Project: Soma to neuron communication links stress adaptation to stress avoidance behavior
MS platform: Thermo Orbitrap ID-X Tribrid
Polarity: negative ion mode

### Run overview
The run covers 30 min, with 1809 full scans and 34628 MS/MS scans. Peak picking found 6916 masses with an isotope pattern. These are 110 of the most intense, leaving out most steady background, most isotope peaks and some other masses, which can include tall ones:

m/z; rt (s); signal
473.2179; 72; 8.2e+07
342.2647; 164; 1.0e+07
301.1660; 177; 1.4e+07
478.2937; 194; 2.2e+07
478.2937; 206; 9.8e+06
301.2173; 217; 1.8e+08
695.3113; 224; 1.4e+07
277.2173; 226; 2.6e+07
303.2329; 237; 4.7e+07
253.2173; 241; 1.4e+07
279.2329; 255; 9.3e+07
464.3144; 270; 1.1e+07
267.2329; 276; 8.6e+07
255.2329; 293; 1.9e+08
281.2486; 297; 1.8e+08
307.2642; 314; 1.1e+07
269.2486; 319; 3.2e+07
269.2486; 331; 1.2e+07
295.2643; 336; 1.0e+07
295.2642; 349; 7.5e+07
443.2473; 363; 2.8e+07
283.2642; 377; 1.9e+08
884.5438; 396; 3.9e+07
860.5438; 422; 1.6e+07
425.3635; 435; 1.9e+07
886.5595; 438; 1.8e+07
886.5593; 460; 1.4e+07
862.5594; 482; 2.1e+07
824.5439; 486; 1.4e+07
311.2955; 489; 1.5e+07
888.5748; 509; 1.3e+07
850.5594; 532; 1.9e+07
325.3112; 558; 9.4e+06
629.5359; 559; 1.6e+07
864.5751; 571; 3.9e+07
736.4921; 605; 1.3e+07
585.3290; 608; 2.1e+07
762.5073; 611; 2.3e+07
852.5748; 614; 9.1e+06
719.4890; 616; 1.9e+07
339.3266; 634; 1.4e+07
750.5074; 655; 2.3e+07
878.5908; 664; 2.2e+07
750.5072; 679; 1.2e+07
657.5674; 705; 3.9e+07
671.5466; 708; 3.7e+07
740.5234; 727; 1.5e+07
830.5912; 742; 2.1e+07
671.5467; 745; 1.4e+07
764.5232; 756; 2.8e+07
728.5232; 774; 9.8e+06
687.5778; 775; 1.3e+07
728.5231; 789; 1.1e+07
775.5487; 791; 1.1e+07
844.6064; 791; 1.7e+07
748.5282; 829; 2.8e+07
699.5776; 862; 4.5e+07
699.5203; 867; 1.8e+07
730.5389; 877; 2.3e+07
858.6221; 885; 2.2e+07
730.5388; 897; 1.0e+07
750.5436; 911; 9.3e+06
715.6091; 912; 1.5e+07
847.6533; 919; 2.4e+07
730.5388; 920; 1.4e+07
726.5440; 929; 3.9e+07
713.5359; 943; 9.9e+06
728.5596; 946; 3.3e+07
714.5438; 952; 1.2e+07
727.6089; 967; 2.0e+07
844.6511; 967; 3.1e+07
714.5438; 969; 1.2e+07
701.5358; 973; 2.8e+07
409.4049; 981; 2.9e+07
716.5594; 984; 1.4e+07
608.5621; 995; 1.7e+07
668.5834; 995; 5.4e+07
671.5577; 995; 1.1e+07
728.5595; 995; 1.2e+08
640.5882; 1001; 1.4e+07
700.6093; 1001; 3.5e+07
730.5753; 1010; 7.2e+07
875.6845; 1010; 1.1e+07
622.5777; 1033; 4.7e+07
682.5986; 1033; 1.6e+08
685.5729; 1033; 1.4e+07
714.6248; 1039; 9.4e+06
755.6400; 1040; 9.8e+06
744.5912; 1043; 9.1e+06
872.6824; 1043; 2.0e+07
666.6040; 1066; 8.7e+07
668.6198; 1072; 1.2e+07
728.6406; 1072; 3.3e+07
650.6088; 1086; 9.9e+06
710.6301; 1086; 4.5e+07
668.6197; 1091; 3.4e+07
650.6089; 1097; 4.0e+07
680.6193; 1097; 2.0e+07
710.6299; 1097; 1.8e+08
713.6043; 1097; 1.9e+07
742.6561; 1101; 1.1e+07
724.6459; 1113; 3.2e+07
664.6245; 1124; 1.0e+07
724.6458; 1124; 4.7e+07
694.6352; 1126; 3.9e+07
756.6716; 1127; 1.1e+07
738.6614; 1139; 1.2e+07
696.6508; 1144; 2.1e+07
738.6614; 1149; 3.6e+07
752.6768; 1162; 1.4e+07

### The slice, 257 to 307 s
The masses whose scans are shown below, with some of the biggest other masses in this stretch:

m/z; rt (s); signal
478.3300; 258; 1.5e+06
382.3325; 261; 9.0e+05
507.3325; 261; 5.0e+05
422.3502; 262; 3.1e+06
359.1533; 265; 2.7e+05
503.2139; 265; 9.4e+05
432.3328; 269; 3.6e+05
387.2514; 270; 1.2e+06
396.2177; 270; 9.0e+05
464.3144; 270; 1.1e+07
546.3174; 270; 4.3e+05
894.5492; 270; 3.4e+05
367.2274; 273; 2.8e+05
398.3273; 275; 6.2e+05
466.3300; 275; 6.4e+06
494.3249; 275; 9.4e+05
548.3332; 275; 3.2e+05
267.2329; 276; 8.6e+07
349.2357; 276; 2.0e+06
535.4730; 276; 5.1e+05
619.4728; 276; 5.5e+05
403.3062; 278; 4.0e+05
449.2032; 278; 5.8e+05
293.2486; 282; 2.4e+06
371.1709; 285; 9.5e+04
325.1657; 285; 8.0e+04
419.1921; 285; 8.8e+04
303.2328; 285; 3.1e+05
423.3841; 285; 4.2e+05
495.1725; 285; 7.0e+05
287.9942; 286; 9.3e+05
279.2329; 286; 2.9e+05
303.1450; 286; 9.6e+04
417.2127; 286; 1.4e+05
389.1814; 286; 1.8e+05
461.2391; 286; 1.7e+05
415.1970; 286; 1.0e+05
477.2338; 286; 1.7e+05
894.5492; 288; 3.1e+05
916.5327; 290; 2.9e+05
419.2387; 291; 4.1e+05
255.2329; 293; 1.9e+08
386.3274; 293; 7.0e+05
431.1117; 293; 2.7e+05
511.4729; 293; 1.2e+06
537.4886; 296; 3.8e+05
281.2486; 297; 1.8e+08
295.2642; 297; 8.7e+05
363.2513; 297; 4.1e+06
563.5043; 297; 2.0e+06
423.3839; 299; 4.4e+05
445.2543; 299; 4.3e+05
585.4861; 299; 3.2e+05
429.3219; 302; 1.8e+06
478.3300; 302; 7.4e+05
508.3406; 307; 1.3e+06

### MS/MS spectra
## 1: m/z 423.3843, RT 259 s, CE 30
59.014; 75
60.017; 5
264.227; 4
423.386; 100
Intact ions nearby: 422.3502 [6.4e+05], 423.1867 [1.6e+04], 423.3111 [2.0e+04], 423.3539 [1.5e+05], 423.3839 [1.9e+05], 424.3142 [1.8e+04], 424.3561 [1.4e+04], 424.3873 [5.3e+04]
Best ion formula, uncertain: C27H51O3-. Confidence 0.64. The spectrum may be mixed.
Annotated peaks:
- 59.014 C2H3O2-
- 423.386 C27H51O3- (precursor)

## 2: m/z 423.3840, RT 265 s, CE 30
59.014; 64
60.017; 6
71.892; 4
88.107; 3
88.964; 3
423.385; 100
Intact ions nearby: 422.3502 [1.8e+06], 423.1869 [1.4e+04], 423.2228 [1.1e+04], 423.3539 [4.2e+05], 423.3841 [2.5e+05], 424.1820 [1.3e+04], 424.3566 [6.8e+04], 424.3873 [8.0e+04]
Best ion formula, uncertain: C27H51O3-. Confidence 0.83. The spectrum may be mixed.
Annotated peaks:
- 59.014 C2H3O2-
- 423.385 C27H51O3- (precursor)

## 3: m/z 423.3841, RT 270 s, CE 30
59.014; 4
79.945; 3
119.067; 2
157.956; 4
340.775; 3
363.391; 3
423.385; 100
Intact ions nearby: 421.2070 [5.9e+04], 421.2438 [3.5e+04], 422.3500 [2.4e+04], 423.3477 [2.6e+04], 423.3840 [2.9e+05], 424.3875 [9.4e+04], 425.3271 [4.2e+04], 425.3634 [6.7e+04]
Best ion formula, uncertain: C27H51O3-. A better scan would help confirm this.

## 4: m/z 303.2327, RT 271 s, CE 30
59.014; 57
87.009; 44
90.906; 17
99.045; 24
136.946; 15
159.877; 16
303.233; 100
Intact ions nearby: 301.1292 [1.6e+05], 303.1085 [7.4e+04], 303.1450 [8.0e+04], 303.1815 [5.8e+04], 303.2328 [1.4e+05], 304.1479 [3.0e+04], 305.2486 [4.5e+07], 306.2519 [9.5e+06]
Best ion formula, uncertain: C20H31O2-. May be an in-source fragment. The spectrum may be mixed.

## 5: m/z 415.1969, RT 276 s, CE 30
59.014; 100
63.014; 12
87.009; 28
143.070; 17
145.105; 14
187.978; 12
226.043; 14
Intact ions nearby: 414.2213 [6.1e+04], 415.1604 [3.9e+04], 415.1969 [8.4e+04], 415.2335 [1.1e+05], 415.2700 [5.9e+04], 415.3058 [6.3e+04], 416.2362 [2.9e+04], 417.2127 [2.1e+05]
Best ion formula, uncertain: C20H31O9-. Confidence 0.71. The spectrum may be mixed.
Annotated peaks:
- 59.014 C2H3O2-
- 87.009 C3H3O3-

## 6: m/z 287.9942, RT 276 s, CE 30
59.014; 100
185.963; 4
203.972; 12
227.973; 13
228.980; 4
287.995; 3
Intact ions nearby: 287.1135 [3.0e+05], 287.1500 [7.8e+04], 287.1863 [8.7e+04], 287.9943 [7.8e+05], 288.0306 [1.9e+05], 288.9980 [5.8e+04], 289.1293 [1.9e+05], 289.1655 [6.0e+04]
Formula candidates: C8H8N3O5P2-, score 0.62. If right, neutral C8H9N3O5P2, [M-H]-. Under C8H8N3O5P2-: peaks explained: 227.973 C6H4N3O3P2-, 59.014 C2H3O2-. Precursor loses C2H4O2 to 227.973.

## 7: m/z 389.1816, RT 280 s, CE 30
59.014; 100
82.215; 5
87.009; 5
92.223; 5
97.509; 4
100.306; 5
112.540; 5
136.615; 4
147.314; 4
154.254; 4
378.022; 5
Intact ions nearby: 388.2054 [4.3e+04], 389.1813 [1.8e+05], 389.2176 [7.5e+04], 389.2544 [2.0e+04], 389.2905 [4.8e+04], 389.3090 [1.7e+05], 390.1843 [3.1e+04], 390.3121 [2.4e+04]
Composition C18H29O9-; not identified further. Confidence 0.91. The spectrum may be mixed.
Annotated peaks:
- 59.014 C2H3O2-
- 87.009 C3H3O3-

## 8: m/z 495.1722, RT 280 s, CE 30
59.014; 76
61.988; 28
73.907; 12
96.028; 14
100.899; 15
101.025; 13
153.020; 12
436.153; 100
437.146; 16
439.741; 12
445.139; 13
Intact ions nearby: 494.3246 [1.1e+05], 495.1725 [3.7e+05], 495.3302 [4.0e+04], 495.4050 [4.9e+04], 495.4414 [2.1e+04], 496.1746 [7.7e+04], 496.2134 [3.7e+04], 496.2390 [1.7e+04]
Not annotated.

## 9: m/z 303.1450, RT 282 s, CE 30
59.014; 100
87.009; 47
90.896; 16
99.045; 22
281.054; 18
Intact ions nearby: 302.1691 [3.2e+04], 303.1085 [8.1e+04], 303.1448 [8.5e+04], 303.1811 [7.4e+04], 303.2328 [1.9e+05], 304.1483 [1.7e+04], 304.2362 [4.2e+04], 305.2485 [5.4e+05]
Composition C14H23O7-; not identified further. Confidence 0.98.
Annotated peaks:
- 59.014 C2H3O2-
- 87.009 C3H3O3-
- 99.045 C5H7O2-

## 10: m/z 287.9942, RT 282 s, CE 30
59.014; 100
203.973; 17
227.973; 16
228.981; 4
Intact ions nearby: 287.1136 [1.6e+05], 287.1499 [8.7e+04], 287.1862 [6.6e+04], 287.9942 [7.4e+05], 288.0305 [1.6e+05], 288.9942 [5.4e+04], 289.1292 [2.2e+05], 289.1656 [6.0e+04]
Formula candidates: C8H8N3O5P2-, score 0.67; C6H11NO8PS-, score 0.28. If right, neutral C8H9N3O5P2, [M-H]-. Under C8H8N3O5P2-: assigned ions: 227.973 C6H4N3O3P2-, 203.973 C4H4N3O3P2-, 59.014 C2H3O2-. Precursor loses C2H4O2 to 227.973.

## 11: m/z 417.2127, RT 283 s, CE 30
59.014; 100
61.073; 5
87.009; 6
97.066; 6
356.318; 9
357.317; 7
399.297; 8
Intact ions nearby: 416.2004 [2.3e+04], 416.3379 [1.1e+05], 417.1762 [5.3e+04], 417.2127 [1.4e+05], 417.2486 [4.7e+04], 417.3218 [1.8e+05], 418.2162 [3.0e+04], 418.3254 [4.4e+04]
Best ion formula, uncertain: C20H33O9-. Confidence 0.74. The spectrum may be mixed.
Annotated peaks:
- 59.014 C2H3O2-
- 87.009 C3H3O3-
- 97.066 C6H9O-

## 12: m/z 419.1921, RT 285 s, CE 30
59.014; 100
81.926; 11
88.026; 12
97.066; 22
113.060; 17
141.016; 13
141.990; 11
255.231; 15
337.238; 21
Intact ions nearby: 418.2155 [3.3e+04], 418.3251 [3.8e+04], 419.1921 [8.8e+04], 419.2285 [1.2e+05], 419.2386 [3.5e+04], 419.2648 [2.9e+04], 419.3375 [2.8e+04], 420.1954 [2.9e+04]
Composition C19H31O10-; not identified further. A better scan would help confirm this. Confidence 0.92. The spectrum may be mixed.
Annotated peaks:
- 59.014 C2H3O2-
- 97.066 C6H9O-
- 113.060 C6H9O2-

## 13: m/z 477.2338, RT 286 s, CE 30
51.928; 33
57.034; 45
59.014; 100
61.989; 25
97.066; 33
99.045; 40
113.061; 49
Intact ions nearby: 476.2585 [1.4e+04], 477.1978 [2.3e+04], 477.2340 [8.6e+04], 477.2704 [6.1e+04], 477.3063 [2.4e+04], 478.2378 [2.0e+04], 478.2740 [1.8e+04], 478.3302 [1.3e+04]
Best ion formula, uncertain: C22H37O11-. Confidence 0.86. The spectrum may be mixed.
Annotated peaks:
- 57.034 C3H5O-
- 59.014 C2H3O2-
- 97.066 C6H9O-
- 99.045 C5H7O2-
- 113.061 C6H9O2-

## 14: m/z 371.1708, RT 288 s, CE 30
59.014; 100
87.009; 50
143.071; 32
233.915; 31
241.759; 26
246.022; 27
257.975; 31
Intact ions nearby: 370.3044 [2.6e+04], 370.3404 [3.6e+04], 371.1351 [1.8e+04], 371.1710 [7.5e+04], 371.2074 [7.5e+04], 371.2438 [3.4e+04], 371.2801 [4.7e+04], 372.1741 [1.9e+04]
Composition C18H27O8-; not identified further. Confidence 0.98.
Annotated peaks:
- 59.014 C2H3O2-
- 87.009 C3H3O3-
- 143.071 C7H11O3-

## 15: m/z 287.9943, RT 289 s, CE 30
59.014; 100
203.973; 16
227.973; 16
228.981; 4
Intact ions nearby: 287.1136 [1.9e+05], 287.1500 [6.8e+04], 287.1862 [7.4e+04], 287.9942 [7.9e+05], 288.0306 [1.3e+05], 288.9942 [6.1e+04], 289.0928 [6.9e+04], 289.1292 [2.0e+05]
Formula candidates: C8H8N3O5P2-, score 0.67; C6H11NO8PS-, score 0.28. If right, neutral C8H9N3O5P2, [M-H]-. Under C8H8N3O5P2-: fragment formulas: 227.973 C6H4N3O3P2-, 203.973 C4H4N3O3P2-, 59.014 C2H3O2-. Precursor loses C2H4O2 to 227.973.

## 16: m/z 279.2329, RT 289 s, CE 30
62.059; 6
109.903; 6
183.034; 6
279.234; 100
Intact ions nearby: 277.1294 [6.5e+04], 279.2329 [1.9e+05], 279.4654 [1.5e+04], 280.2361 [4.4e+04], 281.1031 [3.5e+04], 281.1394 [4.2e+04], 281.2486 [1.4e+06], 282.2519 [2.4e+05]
Best ion formula, uncertain: C18H31O2-. A better scan would help confirm this.

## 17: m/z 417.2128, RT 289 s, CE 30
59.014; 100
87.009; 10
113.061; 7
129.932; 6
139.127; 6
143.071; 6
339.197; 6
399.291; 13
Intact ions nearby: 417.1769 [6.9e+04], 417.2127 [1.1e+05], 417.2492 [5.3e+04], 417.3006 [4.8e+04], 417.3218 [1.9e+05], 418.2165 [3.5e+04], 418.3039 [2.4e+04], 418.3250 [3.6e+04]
Composition C20H33O9-; not identified further. Confidence 0.97.
Annotated peaks:
- 59.014 C2H3O2-
- 87.009 C3H3O3-
- 113.061 C6H9O2-
- 143.071 C7H11O3-

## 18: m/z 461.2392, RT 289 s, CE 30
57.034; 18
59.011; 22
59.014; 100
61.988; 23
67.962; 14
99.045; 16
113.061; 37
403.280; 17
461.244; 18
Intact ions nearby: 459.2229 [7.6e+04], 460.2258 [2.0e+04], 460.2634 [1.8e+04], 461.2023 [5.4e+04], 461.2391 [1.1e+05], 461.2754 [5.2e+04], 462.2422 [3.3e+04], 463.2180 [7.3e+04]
Composition C22H37O10-; not identified further. A better scan would help confirm this. Confidence 0.90. The spectrum may be mixed.
Annotated peaks:
- 57.034 C3H5O-
- 59.014 C2H3O2-
- 99.045 C5H7O2-
- 113.061 C6H9O2-
- 461.244 C22H37O10- (precursor)

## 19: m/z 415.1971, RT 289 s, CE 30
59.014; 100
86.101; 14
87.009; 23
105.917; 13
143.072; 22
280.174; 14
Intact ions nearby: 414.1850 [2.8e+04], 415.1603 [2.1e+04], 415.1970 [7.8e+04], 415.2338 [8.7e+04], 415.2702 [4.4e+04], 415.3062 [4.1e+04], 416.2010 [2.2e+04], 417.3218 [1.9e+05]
Best ion formula, uncertain: C20H31O9-. Confidence 0.71. The spectrum may be mixed.
Annotated peaks:
- 59.014 C2H3O2-
- 87.009 C3H3O3-
- 143.072 C7H11O3-

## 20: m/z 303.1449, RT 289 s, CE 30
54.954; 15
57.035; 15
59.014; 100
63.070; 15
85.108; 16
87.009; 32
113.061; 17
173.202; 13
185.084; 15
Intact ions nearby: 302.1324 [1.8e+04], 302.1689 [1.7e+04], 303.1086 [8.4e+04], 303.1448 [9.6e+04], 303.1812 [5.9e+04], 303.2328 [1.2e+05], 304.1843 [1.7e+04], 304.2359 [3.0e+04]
Best ion formula, uncertain: C14H23O7-. Confidence 0.62. The spectrum may be mixed.
Annotated peaks:
- 57.035 C3H5O-
- 59.014 C2H3O2-
- 87.009 C3H3O3-
- 113.061 C6H9O2-

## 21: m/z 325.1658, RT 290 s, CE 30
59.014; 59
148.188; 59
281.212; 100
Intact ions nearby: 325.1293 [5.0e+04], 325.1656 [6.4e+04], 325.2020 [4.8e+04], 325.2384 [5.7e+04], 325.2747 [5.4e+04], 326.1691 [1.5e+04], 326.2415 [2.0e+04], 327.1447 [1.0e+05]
Best ion formula, uncertain: C17H25O6-. This ion alone may not settle the call. The spectrum may be mixed.

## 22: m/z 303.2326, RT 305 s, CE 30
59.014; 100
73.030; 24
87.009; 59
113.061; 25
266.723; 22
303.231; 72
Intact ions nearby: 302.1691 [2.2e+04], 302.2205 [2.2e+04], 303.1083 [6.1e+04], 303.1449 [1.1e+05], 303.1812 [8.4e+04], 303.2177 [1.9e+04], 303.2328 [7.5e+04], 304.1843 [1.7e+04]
No confident match or formula. The spectrum may be mixed.

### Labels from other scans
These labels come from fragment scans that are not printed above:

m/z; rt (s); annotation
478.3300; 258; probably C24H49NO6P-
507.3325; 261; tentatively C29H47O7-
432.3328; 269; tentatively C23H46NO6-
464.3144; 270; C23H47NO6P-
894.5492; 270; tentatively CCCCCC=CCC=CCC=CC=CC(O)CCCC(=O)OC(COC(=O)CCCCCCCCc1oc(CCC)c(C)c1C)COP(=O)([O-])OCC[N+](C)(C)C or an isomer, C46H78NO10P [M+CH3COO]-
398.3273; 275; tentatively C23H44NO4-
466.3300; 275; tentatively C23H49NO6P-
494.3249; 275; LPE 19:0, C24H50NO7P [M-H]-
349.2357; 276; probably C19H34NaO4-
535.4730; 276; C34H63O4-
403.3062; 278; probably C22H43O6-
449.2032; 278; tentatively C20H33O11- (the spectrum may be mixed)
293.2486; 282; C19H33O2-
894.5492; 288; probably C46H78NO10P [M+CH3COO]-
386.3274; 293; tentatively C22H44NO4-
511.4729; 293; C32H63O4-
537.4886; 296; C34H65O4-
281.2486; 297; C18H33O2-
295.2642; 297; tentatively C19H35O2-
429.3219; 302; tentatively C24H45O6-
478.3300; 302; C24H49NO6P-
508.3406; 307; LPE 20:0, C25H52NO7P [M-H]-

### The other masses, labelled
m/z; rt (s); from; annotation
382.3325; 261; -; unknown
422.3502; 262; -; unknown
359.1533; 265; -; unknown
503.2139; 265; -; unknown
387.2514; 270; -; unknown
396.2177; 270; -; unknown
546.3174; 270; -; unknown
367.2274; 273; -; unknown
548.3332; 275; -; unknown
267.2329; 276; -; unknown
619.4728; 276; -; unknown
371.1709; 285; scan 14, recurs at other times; C18H27O8- (perhaps background, or a peak's tail)
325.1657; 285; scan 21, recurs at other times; tentatively C17H25O6- (the spectrum may be mixed) (perhaps background, or a peak's tail)
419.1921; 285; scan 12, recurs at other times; probably C19H31O10- (the spectrum may be mixed) (perhaps background, or a peak's tail)
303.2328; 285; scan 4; tentatively C20H31O2- (the spectrum may be mixed)
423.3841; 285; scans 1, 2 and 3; tentatively C27H51O3- (the spectrum may be mixed)
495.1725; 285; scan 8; unknown
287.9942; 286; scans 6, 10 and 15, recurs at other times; unknown (perhaps background, or a peak's tail)
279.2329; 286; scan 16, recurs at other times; tentatively C18H31O2- (perhaps background, or a peak's tail)
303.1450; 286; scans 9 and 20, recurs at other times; C14H23O7- (perhaps background, or a peak's tail)
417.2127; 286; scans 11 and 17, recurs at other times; tentatively C20H33O9- (the spectrum may be mixed) (perhaps background, or a peak's tail)
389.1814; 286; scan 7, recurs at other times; C18H29O9- (the spectrum may be mixed) (perhaps background, or a peak's tail)
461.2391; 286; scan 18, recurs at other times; probably C22H37O10- (the spectrum may be mixed) (perhaps background, or a peak's tail)
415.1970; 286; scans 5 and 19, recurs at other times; tentatively C20H31O9- (the spectrum may be mixed) (perhaps background, or a peak's tail)
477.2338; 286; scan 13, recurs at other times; tentatively C22H37O11- (the spectrum may be mixed) (perhaps background, or a peak's tail)
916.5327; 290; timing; probably [M-H+CH3COONa]- of the molecule that gives 894.5492 (C46H78NO10P)
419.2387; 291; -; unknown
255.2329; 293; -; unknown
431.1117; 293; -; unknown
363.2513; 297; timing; probably [M-H+CH3COONa]- of the molecule that gives 281.2486 (C18H34O2)
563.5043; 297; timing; probably [2M-H]- of the molecule that gives 281.2486 (C18H34O2)
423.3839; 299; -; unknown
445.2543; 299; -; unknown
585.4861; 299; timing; probably [2M+Na-2H]- of the molecule that gives 281.2486 (C18H34O2)

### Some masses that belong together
- At 288 s, 2 masses probably come from one molecule, C46H78NO10P: 894.5492 [M+CH3COO]- and 916.5327 [M-H+CH3COONa]-.
- At 297 s, 4 masses probably come from one molecule, C18H34O2: 281.2486 [M-H]-, 363.2513 [M-H+CH3COONa]-, 563.5043 [2M-H]- and 585.4861 [2M+Na-2H]-.